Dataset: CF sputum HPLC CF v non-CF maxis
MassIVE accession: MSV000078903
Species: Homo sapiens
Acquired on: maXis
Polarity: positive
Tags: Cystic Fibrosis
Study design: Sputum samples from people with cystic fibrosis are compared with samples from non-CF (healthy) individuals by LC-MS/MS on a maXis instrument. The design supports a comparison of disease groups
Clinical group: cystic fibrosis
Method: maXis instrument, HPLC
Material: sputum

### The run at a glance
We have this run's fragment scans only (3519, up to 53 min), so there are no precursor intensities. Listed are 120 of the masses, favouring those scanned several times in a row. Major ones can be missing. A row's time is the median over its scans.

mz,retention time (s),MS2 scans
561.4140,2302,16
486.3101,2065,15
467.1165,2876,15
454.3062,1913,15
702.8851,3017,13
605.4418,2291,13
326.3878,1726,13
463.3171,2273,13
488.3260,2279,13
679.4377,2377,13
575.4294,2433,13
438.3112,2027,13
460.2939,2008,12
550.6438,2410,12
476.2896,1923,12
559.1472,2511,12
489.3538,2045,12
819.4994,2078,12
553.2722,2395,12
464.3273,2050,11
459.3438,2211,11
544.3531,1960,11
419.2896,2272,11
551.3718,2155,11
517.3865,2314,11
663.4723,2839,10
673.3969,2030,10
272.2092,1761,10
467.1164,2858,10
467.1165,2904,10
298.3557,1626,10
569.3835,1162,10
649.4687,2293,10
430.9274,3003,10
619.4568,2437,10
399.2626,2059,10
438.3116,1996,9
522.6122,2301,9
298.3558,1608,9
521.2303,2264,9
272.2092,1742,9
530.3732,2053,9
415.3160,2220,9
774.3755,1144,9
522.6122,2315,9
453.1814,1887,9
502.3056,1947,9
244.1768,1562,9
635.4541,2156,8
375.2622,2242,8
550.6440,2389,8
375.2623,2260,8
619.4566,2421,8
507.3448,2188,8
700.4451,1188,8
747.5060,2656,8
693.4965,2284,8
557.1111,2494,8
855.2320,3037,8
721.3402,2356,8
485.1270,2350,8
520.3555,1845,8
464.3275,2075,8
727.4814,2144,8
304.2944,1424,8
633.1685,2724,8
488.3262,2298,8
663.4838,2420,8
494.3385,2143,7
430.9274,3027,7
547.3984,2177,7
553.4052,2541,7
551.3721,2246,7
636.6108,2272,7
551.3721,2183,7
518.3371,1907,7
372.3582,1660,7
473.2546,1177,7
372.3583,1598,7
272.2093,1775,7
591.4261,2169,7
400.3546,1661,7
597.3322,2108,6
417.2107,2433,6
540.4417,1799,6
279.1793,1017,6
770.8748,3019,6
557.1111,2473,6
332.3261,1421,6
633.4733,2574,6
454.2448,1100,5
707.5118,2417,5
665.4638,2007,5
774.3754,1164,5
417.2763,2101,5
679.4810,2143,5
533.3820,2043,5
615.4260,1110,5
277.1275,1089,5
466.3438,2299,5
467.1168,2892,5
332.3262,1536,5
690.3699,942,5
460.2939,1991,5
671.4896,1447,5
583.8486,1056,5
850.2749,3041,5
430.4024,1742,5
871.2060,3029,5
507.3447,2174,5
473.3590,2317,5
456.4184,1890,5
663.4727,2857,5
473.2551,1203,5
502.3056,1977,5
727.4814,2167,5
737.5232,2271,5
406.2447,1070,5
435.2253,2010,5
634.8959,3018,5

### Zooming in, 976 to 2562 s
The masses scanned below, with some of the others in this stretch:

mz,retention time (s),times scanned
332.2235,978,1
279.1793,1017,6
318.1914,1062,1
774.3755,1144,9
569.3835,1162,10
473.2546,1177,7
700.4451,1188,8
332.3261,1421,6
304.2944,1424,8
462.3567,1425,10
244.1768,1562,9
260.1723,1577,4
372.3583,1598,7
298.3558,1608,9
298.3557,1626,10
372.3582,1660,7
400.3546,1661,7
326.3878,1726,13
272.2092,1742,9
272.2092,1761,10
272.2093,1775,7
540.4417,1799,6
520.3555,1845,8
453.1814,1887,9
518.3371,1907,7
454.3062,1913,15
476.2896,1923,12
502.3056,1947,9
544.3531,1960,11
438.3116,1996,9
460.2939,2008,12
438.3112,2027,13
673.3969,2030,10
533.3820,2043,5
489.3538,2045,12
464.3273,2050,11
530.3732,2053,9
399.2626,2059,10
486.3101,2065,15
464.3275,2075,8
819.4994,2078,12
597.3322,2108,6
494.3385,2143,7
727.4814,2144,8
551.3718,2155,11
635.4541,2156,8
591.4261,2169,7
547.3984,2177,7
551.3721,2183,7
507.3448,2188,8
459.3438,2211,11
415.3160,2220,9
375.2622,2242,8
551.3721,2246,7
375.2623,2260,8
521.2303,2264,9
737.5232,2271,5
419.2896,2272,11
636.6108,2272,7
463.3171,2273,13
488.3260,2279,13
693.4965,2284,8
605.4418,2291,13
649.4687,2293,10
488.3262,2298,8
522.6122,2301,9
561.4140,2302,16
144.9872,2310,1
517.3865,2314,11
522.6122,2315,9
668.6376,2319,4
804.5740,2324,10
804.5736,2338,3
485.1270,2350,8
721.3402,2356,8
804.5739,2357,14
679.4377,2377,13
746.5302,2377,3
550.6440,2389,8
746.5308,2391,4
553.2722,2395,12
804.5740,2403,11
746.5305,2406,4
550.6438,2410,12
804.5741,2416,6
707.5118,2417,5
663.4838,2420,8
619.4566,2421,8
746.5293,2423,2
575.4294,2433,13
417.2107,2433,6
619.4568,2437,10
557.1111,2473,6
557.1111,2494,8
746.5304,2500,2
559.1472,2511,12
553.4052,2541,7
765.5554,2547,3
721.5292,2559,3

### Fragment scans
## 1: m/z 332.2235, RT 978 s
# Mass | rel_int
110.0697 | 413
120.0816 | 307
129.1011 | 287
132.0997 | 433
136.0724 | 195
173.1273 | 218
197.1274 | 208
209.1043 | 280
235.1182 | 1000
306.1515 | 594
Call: Best ion formula, uncertain: C20H30NO3+. This spectrum alone may not be enough to confirm it. Some main peaks are unassigned, so the spectrum may be mixed.

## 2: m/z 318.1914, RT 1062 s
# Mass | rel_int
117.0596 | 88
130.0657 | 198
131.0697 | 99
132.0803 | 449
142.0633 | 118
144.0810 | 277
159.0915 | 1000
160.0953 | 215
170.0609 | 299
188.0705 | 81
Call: Best ion formula, uncertain: C15H28NO6+. This spectrum alone may not be enough to confirm it.
Assigned peaks:
- 170.0609 = C11H8NO+

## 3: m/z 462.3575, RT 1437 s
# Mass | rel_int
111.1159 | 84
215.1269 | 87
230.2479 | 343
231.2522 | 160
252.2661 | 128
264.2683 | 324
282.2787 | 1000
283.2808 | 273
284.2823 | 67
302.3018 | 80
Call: Best ion formula, uncertain: C28H48NO4+.
Assigned peaks:
- 111.1159 = C8H15+
- 215.1269 = C11H19O4+
- 230.2479 = C14H32NO+
- 252.2661 = C17H34N+
- 264.2683 = C18H34N+
- 282.2787 = C18H36NO+
- 302.3018 = C18H40NO2+

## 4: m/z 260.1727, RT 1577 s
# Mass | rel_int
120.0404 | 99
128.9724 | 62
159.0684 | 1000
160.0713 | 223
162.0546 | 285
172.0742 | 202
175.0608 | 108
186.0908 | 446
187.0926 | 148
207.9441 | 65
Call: Reads as calcium adduct ion (CaC15H26N+).

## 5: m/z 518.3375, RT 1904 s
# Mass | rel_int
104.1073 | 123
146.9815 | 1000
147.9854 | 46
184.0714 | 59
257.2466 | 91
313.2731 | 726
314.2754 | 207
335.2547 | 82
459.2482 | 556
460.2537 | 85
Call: Best ion formula, uncertain: C23H52NO9S+. This spectrum alone may not be enough to confirm it.

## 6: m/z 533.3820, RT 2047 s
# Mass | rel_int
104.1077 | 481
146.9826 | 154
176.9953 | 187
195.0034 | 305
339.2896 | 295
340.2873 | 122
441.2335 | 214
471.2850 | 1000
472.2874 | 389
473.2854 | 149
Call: Best ion formula, uncertain: C30H54NaO6+. This spectrum alone may not be enough to confirm it.

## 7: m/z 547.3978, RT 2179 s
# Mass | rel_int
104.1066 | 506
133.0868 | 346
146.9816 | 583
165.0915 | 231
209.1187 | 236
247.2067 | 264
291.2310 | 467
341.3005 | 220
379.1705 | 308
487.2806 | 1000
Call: Best ion formula, uncertain: C28H55N2O8+. This spectrum alone may not be enough to confirm it.

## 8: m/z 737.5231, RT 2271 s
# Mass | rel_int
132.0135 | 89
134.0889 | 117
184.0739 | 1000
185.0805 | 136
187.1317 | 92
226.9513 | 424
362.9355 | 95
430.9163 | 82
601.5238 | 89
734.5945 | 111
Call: Best ion formula, uncertain: C41H74N2O7P+.
Assigned peaks:
- 185.0805 = C9H13O4+
- 187.1317 = C10H19O3+

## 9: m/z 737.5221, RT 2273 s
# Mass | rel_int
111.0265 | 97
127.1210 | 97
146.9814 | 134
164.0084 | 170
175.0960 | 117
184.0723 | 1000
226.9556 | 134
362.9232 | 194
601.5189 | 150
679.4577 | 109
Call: C41H74N2O7P+; most likely C41H73N2O7P as [M+H]+. No structure assigned.
Assigned peaks:
- 127.1210 = C7H15N2+
- 164.0084 = C4H7NO4P+
- 175.0960 = C8H15O4+
- 184.0723 = C5H15NO4P+

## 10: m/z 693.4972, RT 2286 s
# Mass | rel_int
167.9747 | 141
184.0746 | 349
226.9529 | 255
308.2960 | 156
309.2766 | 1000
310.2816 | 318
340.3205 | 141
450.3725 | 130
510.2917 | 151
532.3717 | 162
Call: Best ion formula, uncertain: C39H70N2O6P+.
Assigned peaks:
- 308.2960 = C20H38NO+
- 309.2766 = C20H37O2+
- 340.3205 = C21H42NO2+
- 510.2917 = C27H45NO6P+
- 532.3717 = C28H55NO6P+

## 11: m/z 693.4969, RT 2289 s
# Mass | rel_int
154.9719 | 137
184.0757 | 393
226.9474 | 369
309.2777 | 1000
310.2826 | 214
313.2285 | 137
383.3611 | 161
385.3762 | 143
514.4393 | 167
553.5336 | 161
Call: Best ion formula, uncertain: C39H70N2O6P+.
Assigned peaks:
- 154.9719 = C2H4O6P+
- 184.0757 = C12H10NO+
- 309.2777 = C20H37O2+
- 383.3611 = C23H47N2O2+
- 385.3762 = C23H49N2O2+

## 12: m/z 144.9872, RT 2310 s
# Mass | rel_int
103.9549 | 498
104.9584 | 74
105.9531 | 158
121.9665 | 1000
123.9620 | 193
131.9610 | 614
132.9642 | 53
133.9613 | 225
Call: Reads as inorganic or metal-containing ion.

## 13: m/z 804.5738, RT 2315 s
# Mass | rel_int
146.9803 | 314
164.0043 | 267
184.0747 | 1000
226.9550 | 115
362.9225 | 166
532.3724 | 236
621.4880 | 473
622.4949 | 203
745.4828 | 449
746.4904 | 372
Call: Best ion formula, uncertain: C43H83NO10P+.
Assigned peaks:
- 532.3724 = C28H55NO6P+
- 746.4904 = C39H73NO10P+ loss of C4H10

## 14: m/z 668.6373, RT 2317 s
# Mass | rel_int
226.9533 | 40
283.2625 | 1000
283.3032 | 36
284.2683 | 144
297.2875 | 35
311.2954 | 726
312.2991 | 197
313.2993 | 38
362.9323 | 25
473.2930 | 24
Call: Best ion formula, uncertain: C45H82NO2+.
Candidates for C45H78O2 [M+NH4]+, with the chance of each:
- CCCCCC=CCC=CCCCCCCCC(=O)OC1CCC2(C)C(CCC3C2CCC2(C)C(C(C)CCCC(C)C)CCC32)C1 28%
- CCCCCCC=CCCCCCCCC(=O)OC1CCC2(C)C(=CCC3C2CCC2(C)C(C(C)CCC(CC)C(C)C)CCC32)C1 11%
- CCCCCCCCCCCCCCCCC(=O)OC1CCC2(C)C(=CCC3C2CCC2(C)C(C(C)C=CC(C)C(C)C)CCC32)C1 6%
- not listed 55%
Assigned peaks:
- 283.2625 = C18H35O2+
- 311.2954 = C20H39O2+

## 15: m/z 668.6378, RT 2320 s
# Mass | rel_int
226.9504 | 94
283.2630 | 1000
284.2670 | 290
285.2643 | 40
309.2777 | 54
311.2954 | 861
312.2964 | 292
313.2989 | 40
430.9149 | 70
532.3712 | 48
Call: Best ion formula, uncertain: C45H82NO2+.
Candidates for C45H78O2 [M+NH4]+, with the chance of each:
- CCCCCC=CCC=CCCCCCCCC(=O)OC1CCC2(C)C(CCC3C2CCC2(C)C(C(C)CCCC(C)C)CCC32)C1 28%
- CCCCCCC=CCCCCCCCC(=O)OC1CCC2(C)C(=CCC3C2CCC2(C)C(C(C)CCC(CC)C(C)C)CCC32)C1 11%
- CCCCCCCCCCCCCCCCC(=O)OC1CCC2(C)C(=CCC3C2CCC2(C)C(C(C)C=CC(C)C(C)C)CCC32)C1 6%
- not listed 55%
Assigned peaks:
- 283.2630 = C18H35O2+
- 309.2777 = C20H37O2+
- 311.2954 = C20H39O2+

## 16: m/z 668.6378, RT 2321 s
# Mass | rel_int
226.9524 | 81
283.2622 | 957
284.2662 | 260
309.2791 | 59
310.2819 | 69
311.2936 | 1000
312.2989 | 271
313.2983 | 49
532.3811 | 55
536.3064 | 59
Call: Best ion formula, uncertain: C45H82NO2+.
Candidates for C45H78O2 [M+NH4]+, with the chance of each:
- CCCCCC=CCC=CCCCCCCCC(=O)OC1CCC2(C)C(CCC3C2CCC2(C)C(C(C)CCCC(C)C)CCC32)C1 28%
- CCCCCCC=CCCCCCCCC(=O)OC1CCC2(C)C(=CCC3C2CCC2(C)C(C(C)CCC(CC)C(C)C)CCC32)C1 11%
- CCCCCCCCCCCCCCCCC(=O)OC1CCC2(C)C(=CCC3C2CCC2(C)C(C(C)C=CC(C)C(C)C)CCC32)C1 6%
- not listed 55%
Assigned peaks:
- 283.2622 = C18H35O2+
- 309.2791 = C20H37O2+
- 311.2936 = C20H39O2+

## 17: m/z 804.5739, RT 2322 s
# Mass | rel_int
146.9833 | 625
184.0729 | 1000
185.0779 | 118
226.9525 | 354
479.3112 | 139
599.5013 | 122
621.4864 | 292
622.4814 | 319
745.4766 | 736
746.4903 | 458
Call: Best ion formula, uncertain: C43H83NO10P+.
Assigned peaks:
- 146.9833 = C4H4O4P+
- 479.3112 = C24H48O7P+
- 746.4903 = C39H73NO10P+ loss of C4H10

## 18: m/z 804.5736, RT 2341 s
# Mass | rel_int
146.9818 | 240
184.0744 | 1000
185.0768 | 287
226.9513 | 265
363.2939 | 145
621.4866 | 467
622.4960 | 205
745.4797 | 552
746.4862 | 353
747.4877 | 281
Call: Tentatively the lipid PS 37:1 (C43H82NO10P, [M+H]+).
Assigned peaks:
- 146.9818 = C4H4O4P+
- 746.4862 = C39H73NO10P+ loss of C4H10

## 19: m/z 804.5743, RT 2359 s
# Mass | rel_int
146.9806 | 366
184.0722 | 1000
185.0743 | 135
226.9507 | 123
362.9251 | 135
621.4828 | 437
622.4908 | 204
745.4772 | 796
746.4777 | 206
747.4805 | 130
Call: Best ion formula, uncertain: C43H83NO10P+.
Assigned peaks:
- 184.0722 = C5H15NO4P+

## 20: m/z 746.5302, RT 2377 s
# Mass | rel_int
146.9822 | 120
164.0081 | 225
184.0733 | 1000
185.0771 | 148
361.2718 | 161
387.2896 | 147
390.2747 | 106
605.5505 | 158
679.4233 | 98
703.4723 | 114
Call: Tentatively the lipid PC 32:2;O (C40H76NO9P, [M+H]+).
Assigned peaks:
- 146.9822 = C4H4O4P+
- 361.2718 = C23H37O3+
- 387.2896 = C25H39O3+
- 605.5505 = C39H73O4+

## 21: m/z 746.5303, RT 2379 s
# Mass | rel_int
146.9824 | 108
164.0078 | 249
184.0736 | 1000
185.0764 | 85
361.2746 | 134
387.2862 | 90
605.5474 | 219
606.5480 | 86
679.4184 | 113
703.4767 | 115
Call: Tentatively the lipid PC 32:2;O (C40H76NO9P, [M+H]+).
Assigned peaks:
- 146.9824 = C4H4O4P+
- 361.2746 = C23H37O3+
- 387.2862 = C25H39O3+
- 605.5474 = C39H73O4+

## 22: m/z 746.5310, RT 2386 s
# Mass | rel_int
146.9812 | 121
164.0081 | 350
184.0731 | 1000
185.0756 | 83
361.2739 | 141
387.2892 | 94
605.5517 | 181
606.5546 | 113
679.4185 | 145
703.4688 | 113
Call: Best ion formula, uncertain: C40H77NO9P+.
Assigned peaks:
- 361.2739 = C23H37O3+
- 387.2892 = C25H39O3+
- 605.5517 = C39H73O4+

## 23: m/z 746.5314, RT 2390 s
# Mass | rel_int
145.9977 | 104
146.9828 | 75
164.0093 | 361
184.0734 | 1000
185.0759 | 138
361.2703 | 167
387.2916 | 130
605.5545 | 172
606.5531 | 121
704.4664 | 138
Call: Tentatively the lipid PC 32:2;O (C40H76NO9P, [M+H]+).
Assigned peaks:
- 146.9828 = C4H4O4P+
- 164.0093 = C4H7NO4P+
- 361.2703 = C23H37O3+
- 605.5545 = C39H73O4+

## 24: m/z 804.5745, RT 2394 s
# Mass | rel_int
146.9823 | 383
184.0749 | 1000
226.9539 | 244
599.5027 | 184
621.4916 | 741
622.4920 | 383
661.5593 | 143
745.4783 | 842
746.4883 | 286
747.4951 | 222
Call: Best ion formula, uncertain: C43H83NO10P+.
Assigned peaks:
- 146.9823 = C4H4O4P+
- 184.0749 = C12H10NO+
- 746.4883 = C39H73NO10P+ loss of C4H10

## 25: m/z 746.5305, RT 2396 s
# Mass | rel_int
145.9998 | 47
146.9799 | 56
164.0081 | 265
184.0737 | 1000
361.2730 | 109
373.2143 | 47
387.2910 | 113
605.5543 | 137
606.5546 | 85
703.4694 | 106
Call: Tentatively the lipid PC 32:2;O (C40H76NO9P, [M+H]+).
Assigned peaks:
- 145.9998 = C4H5NO3P+
- 361.2730 = C23H37O3+
- 605.5543 = C39H73O4+

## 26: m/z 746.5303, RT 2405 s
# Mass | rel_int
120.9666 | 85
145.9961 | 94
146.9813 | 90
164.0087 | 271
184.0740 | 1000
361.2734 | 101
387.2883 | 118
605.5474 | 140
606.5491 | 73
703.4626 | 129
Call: Tentatively the lipid PC 32:2;O (C40H76NO9P, [M+H]+).
Assigned peaks:
- 120.9666 = C2H2O4P+
- 164.0087 = C4H7NO4P+
- 361.2734 = C23H37O3+
- 387.2883 = C25H39O3+
- 605.5474 = C39H73O4+

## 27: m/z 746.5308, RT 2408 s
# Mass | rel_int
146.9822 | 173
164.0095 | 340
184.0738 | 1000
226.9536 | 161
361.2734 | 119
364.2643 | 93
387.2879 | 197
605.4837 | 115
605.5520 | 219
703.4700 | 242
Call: Tentatively the lipid PC 32:2;O (C40H76NO9P, [M+H]+).
Assigned peaks:
- 146.9822 = C4H4O4P+
- 164.0095 = C4H7NO4P+
- 361.2734 = C23H37O3+
- 387.2879 = C25H39O3+
- 605.5520 = C39H73O4+

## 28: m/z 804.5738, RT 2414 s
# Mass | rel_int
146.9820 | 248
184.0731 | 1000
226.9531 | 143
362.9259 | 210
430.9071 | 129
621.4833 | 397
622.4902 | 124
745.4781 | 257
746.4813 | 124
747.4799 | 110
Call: Best ion formula, uncertain: C43H83NO10P+.
Assigned peaks:
- 146.9820 = C4H4O4P+

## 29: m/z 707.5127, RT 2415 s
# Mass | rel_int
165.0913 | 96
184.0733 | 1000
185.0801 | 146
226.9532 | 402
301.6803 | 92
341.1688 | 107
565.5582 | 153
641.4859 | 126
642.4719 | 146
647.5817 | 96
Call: Tentatively the lipid SM 35:6;O2 (C40H71N2O6P, [M+H]+).

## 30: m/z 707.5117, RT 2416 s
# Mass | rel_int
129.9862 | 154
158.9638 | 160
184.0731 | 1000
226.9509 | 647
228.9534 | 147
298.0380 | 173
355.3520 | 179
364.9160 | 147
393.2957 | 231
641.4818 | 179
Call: Tentatively the lipid SM 35:6;O2 (C40H71N2O6P, [M+H]+).

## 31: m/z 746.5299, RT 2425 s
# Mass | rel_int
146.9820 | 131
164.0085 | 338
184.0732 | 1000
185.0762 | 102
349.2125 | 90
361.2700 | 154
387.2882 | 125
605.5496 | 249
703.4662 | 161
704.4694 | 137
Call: Tentatively the lipid PC 32:2;O (C40H76NO9P, [M+H]+).
Assigned peaks:
- 146.9820 = C4H4O4P+
- 164.0085 = C4H7NO4P+
- 361.2700 = C23H37O3+
- 387.2882 = C25H39O3+
- 605.5496 = C39H73O4+

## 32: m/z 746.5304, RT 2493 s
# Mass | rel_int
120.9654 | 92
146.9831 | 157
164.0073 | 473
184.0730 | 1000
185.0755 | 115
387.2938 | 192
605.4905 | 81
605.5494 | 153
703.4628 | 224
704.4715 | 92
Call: Tentatively the lipid PC 32:2;O (C40H76NO9P, [M+H]+).
Assigned peaks:
- 146.9831 = C4H4O4P+
- 605.5494 = C39H73O4+

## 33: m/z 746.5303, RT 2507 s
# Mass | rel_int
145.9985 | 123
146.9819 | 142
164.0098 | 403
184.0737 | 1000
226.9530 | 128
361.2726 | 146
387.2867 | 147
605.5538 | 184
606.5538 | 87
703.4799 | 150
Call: Tentatively the lipid PC 32:2;O (C40H76NO9P, [M+H]+).
Assigned peaks:
- 145.9985 = C4H5NO3P+
- 146.9819 = C4H4O4P+
- 164.0098 = C4H7NO4P+
- 361.2726 = C23H37O3+
- 387.2867 = C25H39O3+
- 605.5538 = C39H73O4+

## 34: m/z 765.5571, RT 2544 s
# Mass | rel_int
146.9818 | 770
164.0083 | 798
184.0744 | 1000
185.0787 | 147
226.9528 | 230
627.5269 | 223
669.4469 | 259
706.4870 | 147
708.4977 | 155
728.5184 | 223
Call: Best ion formula, uncertain: C43H78N2O7P+.
Assigned peaks:
- 146.9818 = C4H4O4P+
- 164.0083 = C4H7NO4P+
- 708.4977 = C40H71NO7P+ loss of C3H7N

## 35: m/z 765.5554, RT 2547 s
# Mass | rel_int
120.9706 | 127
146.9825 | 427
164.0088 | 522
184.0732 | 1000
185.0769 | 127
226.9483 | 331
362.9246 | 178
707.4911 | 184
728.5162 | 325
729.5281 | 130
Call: Likely the lipid SM 38:6;O3 (C43H77N2O7P, [M+H]+).
Assigned peaks:
- 146.9825 = C4H4O4P+
- 164.0088 = C4H7NO4P+
- 707.4911 = C41H72O7P+ loss of C2H6N2
- 729.5281 = C43H74N2O5P+ loss of 2 H2O

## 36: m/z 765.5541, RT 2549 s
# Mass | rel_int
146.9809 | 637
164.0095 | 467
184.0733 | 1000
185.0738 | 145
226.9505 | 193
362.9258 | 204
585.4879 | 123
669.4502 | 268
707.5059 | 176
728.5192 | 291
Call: C43H78N2O7P+; most likely C43H77N2O7P as [M+H]+. No structure assigned.
Assigned peaks:
- 164.0095 = C4H7NO4P+

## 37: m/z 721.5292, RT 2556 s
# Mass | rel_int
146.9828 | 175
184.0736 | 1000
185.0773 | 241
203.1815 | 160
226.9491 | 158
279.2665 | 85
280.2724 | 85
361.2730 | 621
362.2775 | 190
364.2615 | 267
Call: Tentatively the lipid SM 36:6;O2 (C41H73N2O6P, [M+H]+).
Assigned peaks:
- 146.9828 = C4H4O4P+
- 279.2665 = C19H35O+

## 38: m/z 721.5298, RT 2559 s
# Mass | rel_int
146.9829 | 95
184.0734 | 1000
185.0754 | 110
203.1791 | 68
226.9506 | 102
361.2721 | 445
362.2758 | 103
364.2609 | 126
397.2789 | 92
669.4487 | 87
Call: Tentatively the lipid SM 36:6;O2 (C41H73N2O6P, [M+H]+).
Assigned peaks:
- 146.9829 = C4H4O4P+
- 203.1791 = C15H23+

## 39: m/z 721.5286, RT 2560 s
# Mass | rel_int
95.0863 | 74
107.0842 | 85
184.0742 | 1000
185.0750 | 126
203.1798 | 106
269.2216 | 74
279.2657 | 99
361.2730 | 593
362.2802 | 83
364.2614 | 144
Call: Best ion formula, uncertain: C41H74N2O6P+. Likely class: Sphingolipids.
Assigned peaks:
- 95.0863 = C7H11+
- 107.0842 = C8H11+
- 203.1798 = C15H23+
- 269.2216 = C15H29N2O2+
- 279.2657 = C19H35O+

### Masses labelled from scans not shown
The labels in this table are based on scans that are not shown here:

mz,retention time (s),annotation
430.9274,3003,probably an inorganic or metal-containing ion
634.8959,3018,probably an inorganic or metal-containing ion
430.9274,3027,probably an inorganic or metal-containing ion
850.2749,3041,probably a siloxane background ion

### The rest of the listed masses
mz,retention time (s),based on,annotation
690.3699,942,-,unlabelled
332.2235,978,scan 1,tentatively C20H30NO3+ (the spectrum may be mixed)
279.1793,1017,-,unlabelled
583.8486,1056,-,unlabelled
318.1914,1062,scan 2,tentatively C15H28NO6+
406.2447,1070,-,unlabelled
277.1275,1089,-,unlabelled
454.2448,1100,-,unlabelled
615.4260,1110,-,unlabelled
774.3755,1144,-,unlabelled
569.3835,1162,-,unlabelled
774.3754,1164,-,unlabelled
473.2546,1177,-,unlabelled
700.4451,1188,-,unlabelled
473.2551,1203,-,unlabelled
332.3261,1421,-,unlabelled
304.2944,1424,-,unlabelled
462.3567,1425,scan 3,tentatively C28H48NO4+
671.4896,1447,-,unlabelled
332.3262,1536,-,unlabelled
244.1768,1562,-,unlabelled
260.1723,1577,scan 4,probably a calcium adduct ion
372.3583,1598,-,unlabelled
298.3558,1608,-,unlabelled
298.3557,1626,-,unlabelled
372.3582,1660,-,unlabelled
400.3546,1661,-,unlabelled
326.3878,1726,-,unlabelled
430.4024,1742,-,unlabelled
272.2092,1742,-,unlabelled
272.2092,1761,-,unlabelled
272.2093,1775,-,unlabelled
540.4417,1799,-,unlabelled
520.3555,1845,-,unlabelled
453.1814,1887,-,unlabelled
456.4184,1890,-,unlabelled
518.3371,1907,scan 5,tentatively C23H52NO9S+
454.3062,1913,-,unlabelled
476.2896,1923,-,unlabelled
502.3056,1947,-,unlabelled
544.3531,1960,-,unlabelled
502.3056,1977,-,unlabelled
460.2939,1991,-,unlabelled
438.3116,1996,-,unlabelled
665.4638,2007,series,"likely a PEG-type polymer or detergent, one of a series 44.026 Da apart in neutral mass"
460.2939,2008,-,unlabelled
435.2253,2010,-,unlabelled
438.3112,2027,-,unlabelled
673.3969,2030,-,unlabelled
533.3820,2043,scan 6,"tentatively C30H54NaO6+, in a PEG-type series, so probably a contaminant"
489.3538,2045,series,"likely a PEG-type polymer or detergent, one of a series 44.026 Da apart in neutral mass"
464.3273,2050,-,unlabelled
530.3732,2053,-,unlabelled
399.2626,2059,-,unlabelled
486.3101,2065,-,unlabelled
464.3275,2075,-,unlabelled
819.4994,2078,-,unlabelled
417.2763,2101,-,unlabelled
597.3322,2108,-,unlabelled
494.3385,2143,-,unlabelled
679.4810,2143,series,"likely a PEG-type polymer or detergent, one of a series 44.026 Da apart in neutral mass"
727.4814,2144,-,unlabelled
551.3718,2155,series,"likely a PEG-type polymer or detergent, one of a series 44.026 Da apart in neutral mass"
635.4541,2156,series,"likely a PEG-type polymer or detergent, one of a series 44.026 Da apart in neutral mass"
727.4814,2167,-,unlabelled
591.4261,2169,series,"likely a PEG-type polymer or detergent, one of a series 44.026 Da apart in neutral mass"
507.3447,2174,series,"likely a PEG-type polymer or detergent, one of a series 44.026 Da apart in neutral mass"
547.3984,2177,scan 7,tentatively C28H55N2O8+
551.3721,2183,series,"likely a PEG-type polymer or detergent, one of a series 44.026 Da apart in neutral mass"
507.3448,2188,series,"likely a PEG-type polymer or detergent, one of a series 44.026 Da apart in neutral mass"
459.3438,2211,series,"likely a PEG-type polymer or detergent, one of a series 44.026 Da apart in neutral mass"
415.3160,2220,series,"likely a PEG-type polymer or detergent, one of a series 44.026 Da apart in neutral mass"
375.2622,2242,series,"likely a PEG-type polymer or detergent, one of a series 44.026 Da apart in neutral mass"
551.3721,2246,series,"likely a PEG-type polymer or detergent, one of a series 44.026 Da apart in neutral mass"
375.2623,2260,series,"likely a PEG-type polymer or detergent, one of a series 44.026 Da apart in neutral mass"
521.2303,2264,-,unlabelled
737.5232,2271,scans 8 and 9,probably C41H73N2O7P [M+H]+
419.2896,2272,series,"likely a PEG-type polymer or detergent, one of a series 44.026 Da apart in neutral mass"
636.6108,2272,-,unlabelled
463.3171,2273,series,"likely a PEG-type polymer or detergent, one of a series 44.026 Da apart in neutral mass"
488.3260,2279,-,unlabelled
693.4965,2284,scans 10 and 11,tentatively C39H70N2O6P+
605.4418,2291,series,"likely a PEG-type polymer or detergent, one of a series 44.026 Da apart in neutral mass"
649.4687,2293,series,"likely a PEG-type polymer or detergent, one of a series 44.026 Da apart in neutral mass"
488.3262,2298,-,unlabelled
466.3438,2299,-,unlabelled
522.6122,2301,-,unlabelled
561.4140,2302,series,"likely a PEG-type polymer or detergent, one of a series 44.026 Da apart in neutral mass"
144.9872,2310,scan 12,probably an inorganic or metal-containing ion
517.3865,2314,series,"likely a PEG-type polymer or detergent, one of a series 44.026 Da apart in neutral mass"
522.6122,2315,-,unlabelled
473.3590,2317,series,"likely a PEG-type polymer or detergent, one of a series 44.026 Da apart in neutral mass"
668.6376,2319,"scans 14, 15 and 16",tentatively C45H82NO2+
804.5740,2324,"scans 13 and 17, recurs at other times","tentatively C43H83NO10P+ (perhaps background, or a peak's tail)"
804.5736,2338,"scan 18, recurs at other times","tentatively PS 37:1, C43H82NO10P [M+H]+ (perhaps background, or a peak's tail)"
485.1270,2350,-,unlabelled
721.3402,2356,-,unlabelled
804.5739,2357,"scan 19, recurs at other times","tentatively C43H83NO10P+ (perhaps background, or a peak's tail)"
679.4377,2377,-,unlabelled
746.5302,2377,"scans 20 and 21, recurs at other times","tentatively PC 32:2;O, C40H76NO9P [M+H]+ (perhaps background, or a peak's tail)"
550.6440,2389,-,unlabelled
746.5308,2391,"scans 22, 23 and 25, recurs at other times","tentatively PC 32:2;O, C40H76NO9P [M+H]+ (perhaps background, or a peak's tail)"
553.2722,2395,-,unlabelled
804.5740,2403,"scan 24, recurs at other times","tentatively C43H83NO10P+ (perhaps background, or a peak's tail)"
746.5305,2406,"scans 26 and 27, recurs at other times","tentatively PC 32:2;O, C40H76NO9P [M+H]+ (perhaps background, or a peak's tail)"
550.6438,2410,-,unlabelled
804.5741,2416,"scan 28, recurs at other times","tentatively C43H83NO10P+ (perhaps background, or a peak's tail)"
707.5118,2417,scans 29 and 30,"tentatively SM 35:6;O2, C40H71N2O6P [M+H]+"
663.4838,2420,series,"likely a PEG-type polymer or detergent, one of a series 44.026 Da apart in neutral mass"
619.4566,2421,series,"likely a PEG-type polymer or detergent, one of a series 44.026 Da apart in neutral mass"
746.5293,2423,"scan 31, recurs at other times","tentatively PC 32:2;O, C40H76NO9P [M+H]+ (perhaps background, or a peak's tail)"
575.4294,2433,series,"likely a PEG-type polymer or detergent, one of a series 44.026 Da apart in neutral mass"
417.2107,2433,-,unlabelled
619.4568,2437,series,"likely a PEG-type polymer or detergent, one of a series 44.026 Da apart in neutral mass"
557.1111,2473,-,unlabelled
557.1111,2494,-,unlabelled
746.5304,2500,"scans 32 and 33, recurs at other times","tentatively PC 32:2;O, C40H76NO9P [M+H]+ (perhaps background, or a peak's tail)"
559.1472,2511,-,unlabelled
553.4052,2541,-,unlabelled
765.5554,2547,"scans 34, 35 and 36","likely SM 38:6;O3, C43H77N2O7P [M+H]+"
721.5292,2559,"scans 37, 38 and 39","tentatively SM 36:6;O2, C41H73N2O6P [M+H]+"
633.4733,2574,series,"likely a PEG-type polymer or detergent, one of a series 44.026 Da apart in neutral mass"
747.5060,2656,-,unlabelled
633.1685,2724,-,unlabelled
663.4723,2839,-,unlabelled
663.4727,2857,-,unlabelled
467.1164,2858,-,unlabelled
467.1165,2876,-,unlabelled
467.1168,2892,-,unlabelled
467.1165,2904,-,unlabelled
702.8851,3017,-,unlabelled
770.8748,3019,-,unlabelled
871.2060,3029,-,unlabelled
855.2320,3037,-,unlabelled